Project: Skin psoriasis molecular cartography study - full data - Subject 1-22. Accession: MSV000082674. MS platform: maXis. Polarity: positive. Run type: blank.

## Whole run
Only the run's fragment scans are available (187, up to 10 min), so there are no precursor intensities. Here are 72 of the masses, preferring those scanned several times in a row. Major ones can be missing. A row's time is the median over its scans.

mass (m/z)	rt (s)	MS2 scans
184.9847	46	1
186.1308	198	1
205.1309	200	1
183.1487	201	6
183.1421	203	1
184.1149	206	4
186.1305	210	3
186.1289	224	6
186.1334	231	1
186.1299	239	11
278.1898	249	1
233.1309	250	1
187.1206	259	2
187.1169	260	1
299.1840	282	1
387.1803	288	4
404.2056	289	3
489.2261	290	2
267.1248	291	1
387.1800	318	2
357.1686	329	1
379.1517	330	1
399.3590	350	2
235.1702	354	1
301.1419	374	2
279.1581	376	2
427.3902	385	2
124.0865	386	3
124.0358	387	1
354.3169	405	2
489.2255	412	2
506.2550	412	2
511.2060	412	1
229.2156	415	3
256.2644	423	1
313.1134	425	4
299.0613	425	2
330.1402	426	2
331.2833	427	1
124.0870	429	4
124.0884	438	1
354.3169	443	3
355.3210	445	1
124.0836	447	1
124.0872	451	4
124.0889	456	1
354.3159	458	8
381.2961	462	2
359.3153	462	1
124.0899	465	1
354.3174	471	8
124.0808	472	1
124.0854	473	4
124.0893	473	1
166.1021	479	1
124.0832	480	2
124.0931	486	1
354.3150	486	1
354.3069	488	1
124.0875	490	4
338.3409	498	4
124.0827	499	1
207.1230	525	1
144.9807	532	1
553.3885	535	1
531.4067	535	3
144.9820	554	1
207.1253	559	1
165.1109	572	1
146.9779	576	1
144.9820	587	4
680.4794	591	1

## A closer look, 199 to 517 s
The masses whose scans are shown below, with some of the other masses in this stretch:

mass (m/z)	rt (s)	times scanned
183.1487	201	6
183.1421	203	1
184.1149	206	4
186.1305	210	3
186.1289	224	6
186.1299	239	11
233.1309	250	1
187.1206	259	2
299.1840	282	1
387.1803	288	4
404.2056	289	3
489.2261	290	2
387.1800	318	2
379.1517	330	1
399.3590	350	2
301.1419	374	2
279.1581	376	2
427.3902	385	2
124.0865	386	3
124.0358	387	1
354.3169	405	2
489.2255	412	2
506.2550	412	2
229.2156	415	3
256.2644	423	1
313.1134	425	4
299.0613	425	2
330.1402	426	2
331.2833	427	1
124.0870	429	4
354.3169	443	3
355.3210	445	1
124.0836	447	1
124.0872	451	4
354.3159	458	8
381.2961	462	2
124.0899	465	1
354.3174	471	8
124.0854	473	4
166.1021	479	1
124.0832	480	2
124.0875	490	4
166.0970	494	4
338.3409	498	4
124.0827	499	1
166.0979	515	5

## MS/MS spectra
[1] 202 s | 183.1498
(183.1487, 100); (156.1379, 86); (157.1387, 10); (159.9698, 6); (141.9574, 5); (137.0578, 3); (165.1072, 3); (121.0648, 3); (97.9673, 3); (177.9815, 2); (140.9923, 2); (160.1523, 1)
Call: C10H19N2O+; most likely C10H18N2O as [M+H]+. No structure assigned. This scan alone may not settle the call.
Peak assignments: m/z 183.1487 C10H19N2O+ (precursor) | m/z 156.1379 C9H18NO+

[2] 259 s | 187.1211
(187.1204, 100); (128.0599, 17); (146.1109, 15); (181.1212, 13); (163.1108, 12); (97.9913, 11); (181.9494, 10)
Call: Best ion formula, uncertain: C10H16N2Na+. This ion alone may not settle the call.

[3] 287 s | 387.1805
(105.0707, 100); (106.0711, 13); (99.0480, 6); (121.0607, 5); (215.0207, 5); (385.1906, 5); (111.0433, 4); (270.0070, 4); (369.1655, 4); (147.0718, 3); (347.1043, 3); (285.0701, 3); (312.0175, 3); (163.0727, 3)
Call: C22H27O6+; most likely C22H26O6 as [M+H]+. No structure assigned. This scan alone may not settle the call.
Chance of each structure for C22H26O6 [M+H]+: 42% Cc1ccc(C2OC3COC(c4ccc(C)cc4)OC3C(C(O)CO)O2)cc1 | 6% Cc1ccccc1C1OC2COC(c3ccccc3C)OC2C(C(O)CO)O1 | 3% Cc1ccc(C2OCC(C3OC(c4ccc(C)cc4)OC3C(O)CO)O2)cc1 | 3% Cc1ccc(C2OCC(C(O)C(O)C3COC(c4ccc(C)cc4)O3)O2)cc1 | 46% something else
Peak assignments: m/z 105.0707 C8H9+

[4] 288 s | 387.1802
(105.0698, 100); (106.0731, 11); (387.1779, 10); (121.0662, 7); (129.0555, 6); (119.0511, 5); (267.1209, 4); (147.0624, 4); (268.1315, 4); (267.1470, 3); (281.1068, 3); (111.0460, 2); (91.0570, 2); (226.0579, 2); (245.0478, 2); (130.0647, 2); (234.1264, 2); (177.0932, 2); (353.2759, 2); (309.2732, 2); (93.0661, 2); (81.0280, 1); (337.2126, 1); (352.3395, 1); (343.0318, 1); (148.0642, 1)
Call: C22H27O6+; most likely C22H26O6 as [M+H]+. No structure assigned. This scan alone may not settle the call.
Chance of each structure for C22H26O6 [M+H]+: 42% Cc1ccc(C2OC3COC(c4ccc(C)cc4)OC3C(C(O)CO)O2)cc1 | 6% Cc1ccccc1C1OC2COC(c3ccccc3C)OC2C(C(O)CO)O1 | 3% Cc1ccc(C2OCC(C3OC(c4ccc(C)cc4)OC3C(O)CO)O2)cc1 | 3% Cc1ccc(C2OCC(C(O)C(O)C3COC(c4ccc(C)cc4)O3)O2)cc1 | 46% something else
Peak assignments: m/z 387.1779 C22H27O6+ (precursor) | m/z 267.1209 C14H19O5+ | m/z 129.0555 C6H9O3+ | m/z 105.0698 C8H9+

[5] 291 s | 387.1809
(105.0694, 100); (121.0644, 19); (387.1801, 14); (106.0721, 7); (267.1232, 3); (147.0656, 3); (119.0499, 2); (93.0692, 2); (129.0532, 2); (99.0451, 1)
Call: Tentatively Cc1ccc(C2OC3COC(c4ccc(C)cc4)OC3C(C(O)CO)O2)cc1 (C22H26O6, [M+H]+).
Chance of each structure for C22H26O6 [M+H]+: 51% Cc1ccc(C2OC3COC(c4ccc(C)cc4)OC3C(C(O)CO)O2)cc1 | 5% Cc1ccc(C2OCC(C3OC(c4ccc(C)cc4)OC3C(O)CO)O2)cc1 | 4% Cc1ccc(C2OCC(C(O)C(O)C3COC(c4ccc(C)cc4)O3)O2)cc1 | 40% something else
Peak assignments: m/z 387.1801 C22H27O6+ (precursor) | m/z 121.0644 C8H9O+ | m/z 105.0694 C8H9+

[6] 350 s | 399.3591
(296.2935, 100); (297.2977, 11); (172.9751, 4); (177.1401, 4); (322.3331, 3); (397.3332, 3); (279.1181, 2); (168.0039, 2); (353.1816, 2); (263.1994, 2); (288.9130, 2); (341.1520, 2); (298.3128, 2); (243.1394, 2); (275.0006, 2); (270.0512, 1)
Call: [M+H]+ of C23H46N2O3; probably pendecamaine, CCCCCCCCCCCCCCCC(=O)NCCC[N+](C)(C)CC(=O)[O-] or a near isomer. This scan alone may not settle the call.
Peak assignments: m/z 296.2935 C19H38NO+

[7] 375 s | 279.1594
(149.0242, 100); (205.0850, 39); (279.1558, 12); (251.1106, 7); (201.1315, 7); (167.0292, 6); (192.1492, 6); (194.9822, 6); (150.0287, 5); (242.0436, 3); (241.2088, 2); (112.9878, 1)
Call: C16H23O4+; most likely C16H22O4 as [M+H]+. No structure assigned.
Chance of each structure for C16H22O4 [M+H]+: 12% Dibutyl phthalate, CCCCOC(=O)c1ccccc1C(=O)OCCCC | 88% something else
Peak assignments: m/z 279.1558 C16H23O4+ (precursor) | m/z 205.0850 C12H13O3+ | m/z 149.0242 C8H5O3+

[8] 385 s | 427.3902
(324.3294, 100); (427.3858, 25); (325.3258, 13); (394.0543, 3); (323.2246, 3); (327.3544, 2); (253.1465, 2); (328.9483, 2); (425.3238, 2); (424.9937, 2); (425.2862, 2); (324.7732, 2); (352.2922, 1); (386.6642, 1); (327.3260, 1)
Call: Best ion formula, uncertain: C25H51N2O3+. This scan alone may not settle the call. Much of the strong signal is not assigned to this ion.

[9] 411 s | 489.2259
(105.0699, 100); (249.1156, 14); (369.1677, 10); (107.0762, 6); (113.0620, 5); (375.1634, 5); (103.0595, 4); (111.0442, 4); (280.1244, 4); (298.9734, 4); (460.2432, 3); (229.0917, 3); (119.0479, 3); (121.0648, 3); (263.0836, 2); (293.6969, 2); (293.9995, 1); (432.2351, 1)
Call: Best ion formula, uncertain: C30H33O6+. This ion alone may not settle the call.
Peak assignments: m/z 369.1677 C22H25O5+ | m/z 105.0699 C8H9+

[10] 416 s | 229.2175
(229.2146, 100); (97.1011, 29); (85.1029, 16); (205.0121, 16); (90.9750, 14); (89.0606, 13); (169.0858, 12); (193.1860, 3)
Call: The ion is C14H29O2+. This scan alone may not settle the call.

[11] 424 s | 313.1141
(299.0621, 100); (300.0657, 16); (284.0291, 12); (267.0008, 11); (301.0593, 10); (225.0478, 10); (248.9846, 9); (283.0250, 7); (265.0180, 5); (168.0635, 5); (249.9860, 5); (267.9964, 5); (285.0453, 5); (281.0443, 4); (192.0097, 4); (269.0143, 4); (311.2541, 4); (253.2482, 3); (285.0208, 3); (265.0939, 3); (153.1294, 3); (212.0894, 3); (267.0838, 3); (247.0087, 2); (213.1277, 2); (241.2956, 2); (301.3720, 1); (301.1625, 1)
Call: Reads as siloxane background ion.

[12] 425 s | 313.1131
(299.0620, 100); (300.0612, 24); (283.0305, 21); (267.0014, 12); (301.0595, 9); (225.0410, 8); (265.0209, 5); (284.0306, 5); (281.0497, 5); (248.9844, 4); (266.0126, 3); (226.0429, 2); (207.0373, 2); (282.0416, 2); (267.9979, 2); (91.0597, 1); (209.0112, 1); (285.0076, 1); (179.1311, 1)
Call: Reads as siloxane background ion.

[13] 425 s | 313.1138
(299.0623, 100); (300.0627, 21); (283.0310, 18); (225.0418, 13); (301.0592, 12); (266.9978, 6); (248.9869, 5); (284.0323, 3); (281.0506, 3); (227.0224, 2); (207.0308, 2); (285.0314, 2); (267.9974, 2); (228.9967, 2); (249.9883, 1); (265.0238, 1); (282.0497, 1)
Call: Reads as siloxane background ion.

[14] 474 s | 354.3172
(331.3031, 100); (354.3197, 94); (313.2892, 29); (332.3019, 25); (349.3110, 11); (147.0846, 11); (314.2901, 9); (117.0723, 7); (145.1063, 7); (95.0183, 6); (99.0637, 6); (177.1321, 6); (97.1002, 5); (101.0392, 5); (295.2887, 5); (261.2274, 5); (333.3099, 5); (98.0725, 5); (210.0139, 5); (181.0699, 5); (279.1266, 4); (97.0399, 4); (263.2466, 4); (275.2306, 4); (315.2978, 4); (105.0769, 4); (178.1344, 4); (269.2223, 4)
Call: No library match. No confident formula. Low-mass fragments fit 101.0392 C8H5+, 97.1002 C7H13+.

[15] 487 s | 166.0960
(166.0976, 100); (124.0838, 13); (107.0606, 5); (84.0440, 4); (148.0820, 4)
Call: Best ion formula, uncertain: C8H12N3O+. This scan alone may not settle the call.

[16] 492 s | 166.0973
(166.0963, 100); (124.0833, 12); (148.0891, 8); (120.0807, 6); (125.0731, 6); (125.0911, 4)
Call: Best ion formula, uncertain: C8H12N3O+.

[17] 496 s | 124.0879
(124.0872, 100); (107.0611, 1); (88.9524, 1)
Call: C6H10N3+; most likely C6H9N3 as [M+H]+. No structure assigned. This scan alone may not settle the call.
Chance of each structure for C6H9N3 [M+H]+: 36% 2-amino-4,6-dimethylpyrimidine, Cc1cc(C)nc(N)n1 | 3% 2,5-dimethylpyrimidin-4-amine, Cc1ncc(C)c(N)n1 | 61% something else
Peak assignments: m/z 124.0872 C6H10N3+ (precursor) | m/z 107.0611 C6H7N2+

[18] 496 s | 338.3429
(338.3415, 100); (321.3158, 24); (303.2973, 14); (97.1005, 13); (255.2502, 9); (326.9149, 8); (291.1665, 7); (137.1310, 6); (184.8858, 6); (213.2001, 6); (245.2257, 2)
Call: Best ion formula, uncertain: C22H44NO+.

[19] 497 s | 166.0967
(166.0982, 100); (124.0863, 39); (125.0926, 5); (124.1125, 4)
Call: Best ion formula, uncertain: C8H12N3O+.
Peak assignments: m/z 166.0982 C8H12N3O+ (precursor) | m/z 124.0863 C6H10N3+

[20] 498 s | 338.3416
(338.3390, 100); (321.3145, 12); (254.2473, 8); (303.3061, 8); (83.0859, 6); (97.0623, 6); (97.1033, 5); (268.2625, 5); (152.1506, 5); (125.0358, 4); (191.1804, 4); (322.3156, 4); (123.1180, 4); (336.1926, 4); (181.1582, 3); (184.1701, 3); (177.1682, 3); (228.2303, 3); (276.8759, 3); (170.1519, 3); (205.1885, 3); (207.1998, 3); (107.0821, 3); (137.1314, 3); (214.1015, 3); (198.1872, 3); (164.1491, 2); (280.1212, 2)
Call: Probably FA 22:1 amide, C22H43NO, as [M+H]+.

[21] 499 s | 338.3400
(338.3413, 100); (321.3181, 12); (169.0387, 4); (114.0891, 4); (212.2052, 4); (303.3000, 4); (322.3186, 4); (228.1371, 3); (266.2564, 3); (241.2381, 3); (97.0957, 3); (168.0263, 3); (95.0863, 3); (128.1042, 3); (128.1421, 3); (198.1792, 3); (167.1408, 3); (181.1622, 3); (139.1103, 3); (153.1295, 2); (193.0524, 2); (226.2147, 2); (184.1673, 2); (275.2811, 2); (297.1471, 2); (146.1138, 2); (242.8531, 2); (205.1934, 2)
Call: Best ion formula, uncertain: C22H44NO+.

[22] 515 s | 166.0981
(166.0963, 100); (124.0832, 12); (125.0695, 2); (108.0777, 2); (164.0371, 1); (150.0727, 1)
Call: Best ion formula, uncertain: C8H12N3O+. This scan alone may not settle the call.

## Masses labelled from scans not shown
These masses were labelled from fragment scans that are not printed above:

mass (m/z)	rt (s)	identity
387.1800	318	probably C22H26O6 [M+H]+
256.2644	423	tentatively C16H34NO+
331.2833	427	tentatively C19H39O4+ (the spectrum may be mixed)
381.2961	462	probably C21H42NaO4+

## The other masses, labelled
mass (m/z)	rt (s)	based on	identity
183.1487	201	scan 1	probably C10H18N2O [M+H]+
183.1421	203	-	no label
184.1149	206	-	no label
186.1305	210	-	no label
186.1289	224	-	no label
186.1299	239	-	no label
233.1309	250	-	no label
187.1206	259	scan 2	tentatively C10H16N2Na+
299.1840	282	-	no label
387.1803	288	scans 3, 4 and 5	tentatively Cc1ccc(C2OC3COC(c4ccc(C)cc4)OC3C(C(O)CO)O2)cc1, C22H26O6 [M+H]+
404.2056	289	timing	probably [M+NH4]+ of the molecule that gives 387.1803 (C22H26O6)
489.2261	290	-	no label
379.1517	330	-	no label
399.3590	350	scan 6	likely pendecamaine or an isomer, C23H46N2O3 [M+H]+, usually a lab contaminant
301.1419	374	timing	probably [M+Na]+ of the molecule that gives 279.1581 (C16H22O4)
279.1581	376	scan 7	probably C16H22O4 [M+H]+
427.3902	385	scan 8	tentatively C25H51N2O3+ (the spectrum may be mixed)
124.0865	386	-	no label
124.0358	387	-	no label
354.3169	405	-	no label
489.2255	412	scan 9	tentatively C30H33O6+
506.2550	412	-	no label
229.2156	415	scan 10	probably C14H29O2+
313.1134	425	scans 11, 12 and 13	probably a siloxane background ion
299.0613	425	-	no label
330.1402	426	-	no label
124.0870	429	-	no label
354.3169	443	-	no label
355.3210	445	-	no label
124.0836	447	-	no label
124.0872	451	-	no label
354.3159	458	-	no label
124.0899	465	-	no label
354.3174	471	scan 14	no label
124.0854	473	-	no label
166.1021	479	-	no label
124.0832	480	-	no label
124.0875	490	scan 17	probably C6H9N3 [M+H]+
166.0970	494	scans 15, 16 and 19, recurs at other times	tentatively C8H12N3O+ (perhaps background, or a peak's tail)
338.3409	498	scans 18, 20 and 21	likely FA 22:1 amide, C22H43NO [M+H]+, usually a lab contaminant
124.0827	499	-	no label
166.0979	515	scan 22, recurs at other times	tentatively C8H12N3O+ (perhaps background, or a peak's tail)

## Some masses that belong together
- At 288 s, 2 masses probably come from one molecule, tentatively Cc1ccc(C2OC3COC(c4ccc(C)cc4)OC3C(C(O)CO)O2)cc1 (C22H26O6): 387.1803 [M+H]+ and 404.2056 [M+NH4]+.
- At 376 s, 2 masses probably come from one molecule, C16H22O4: 279.1581 [M+H]+ and 301.1419 [M+Na]+.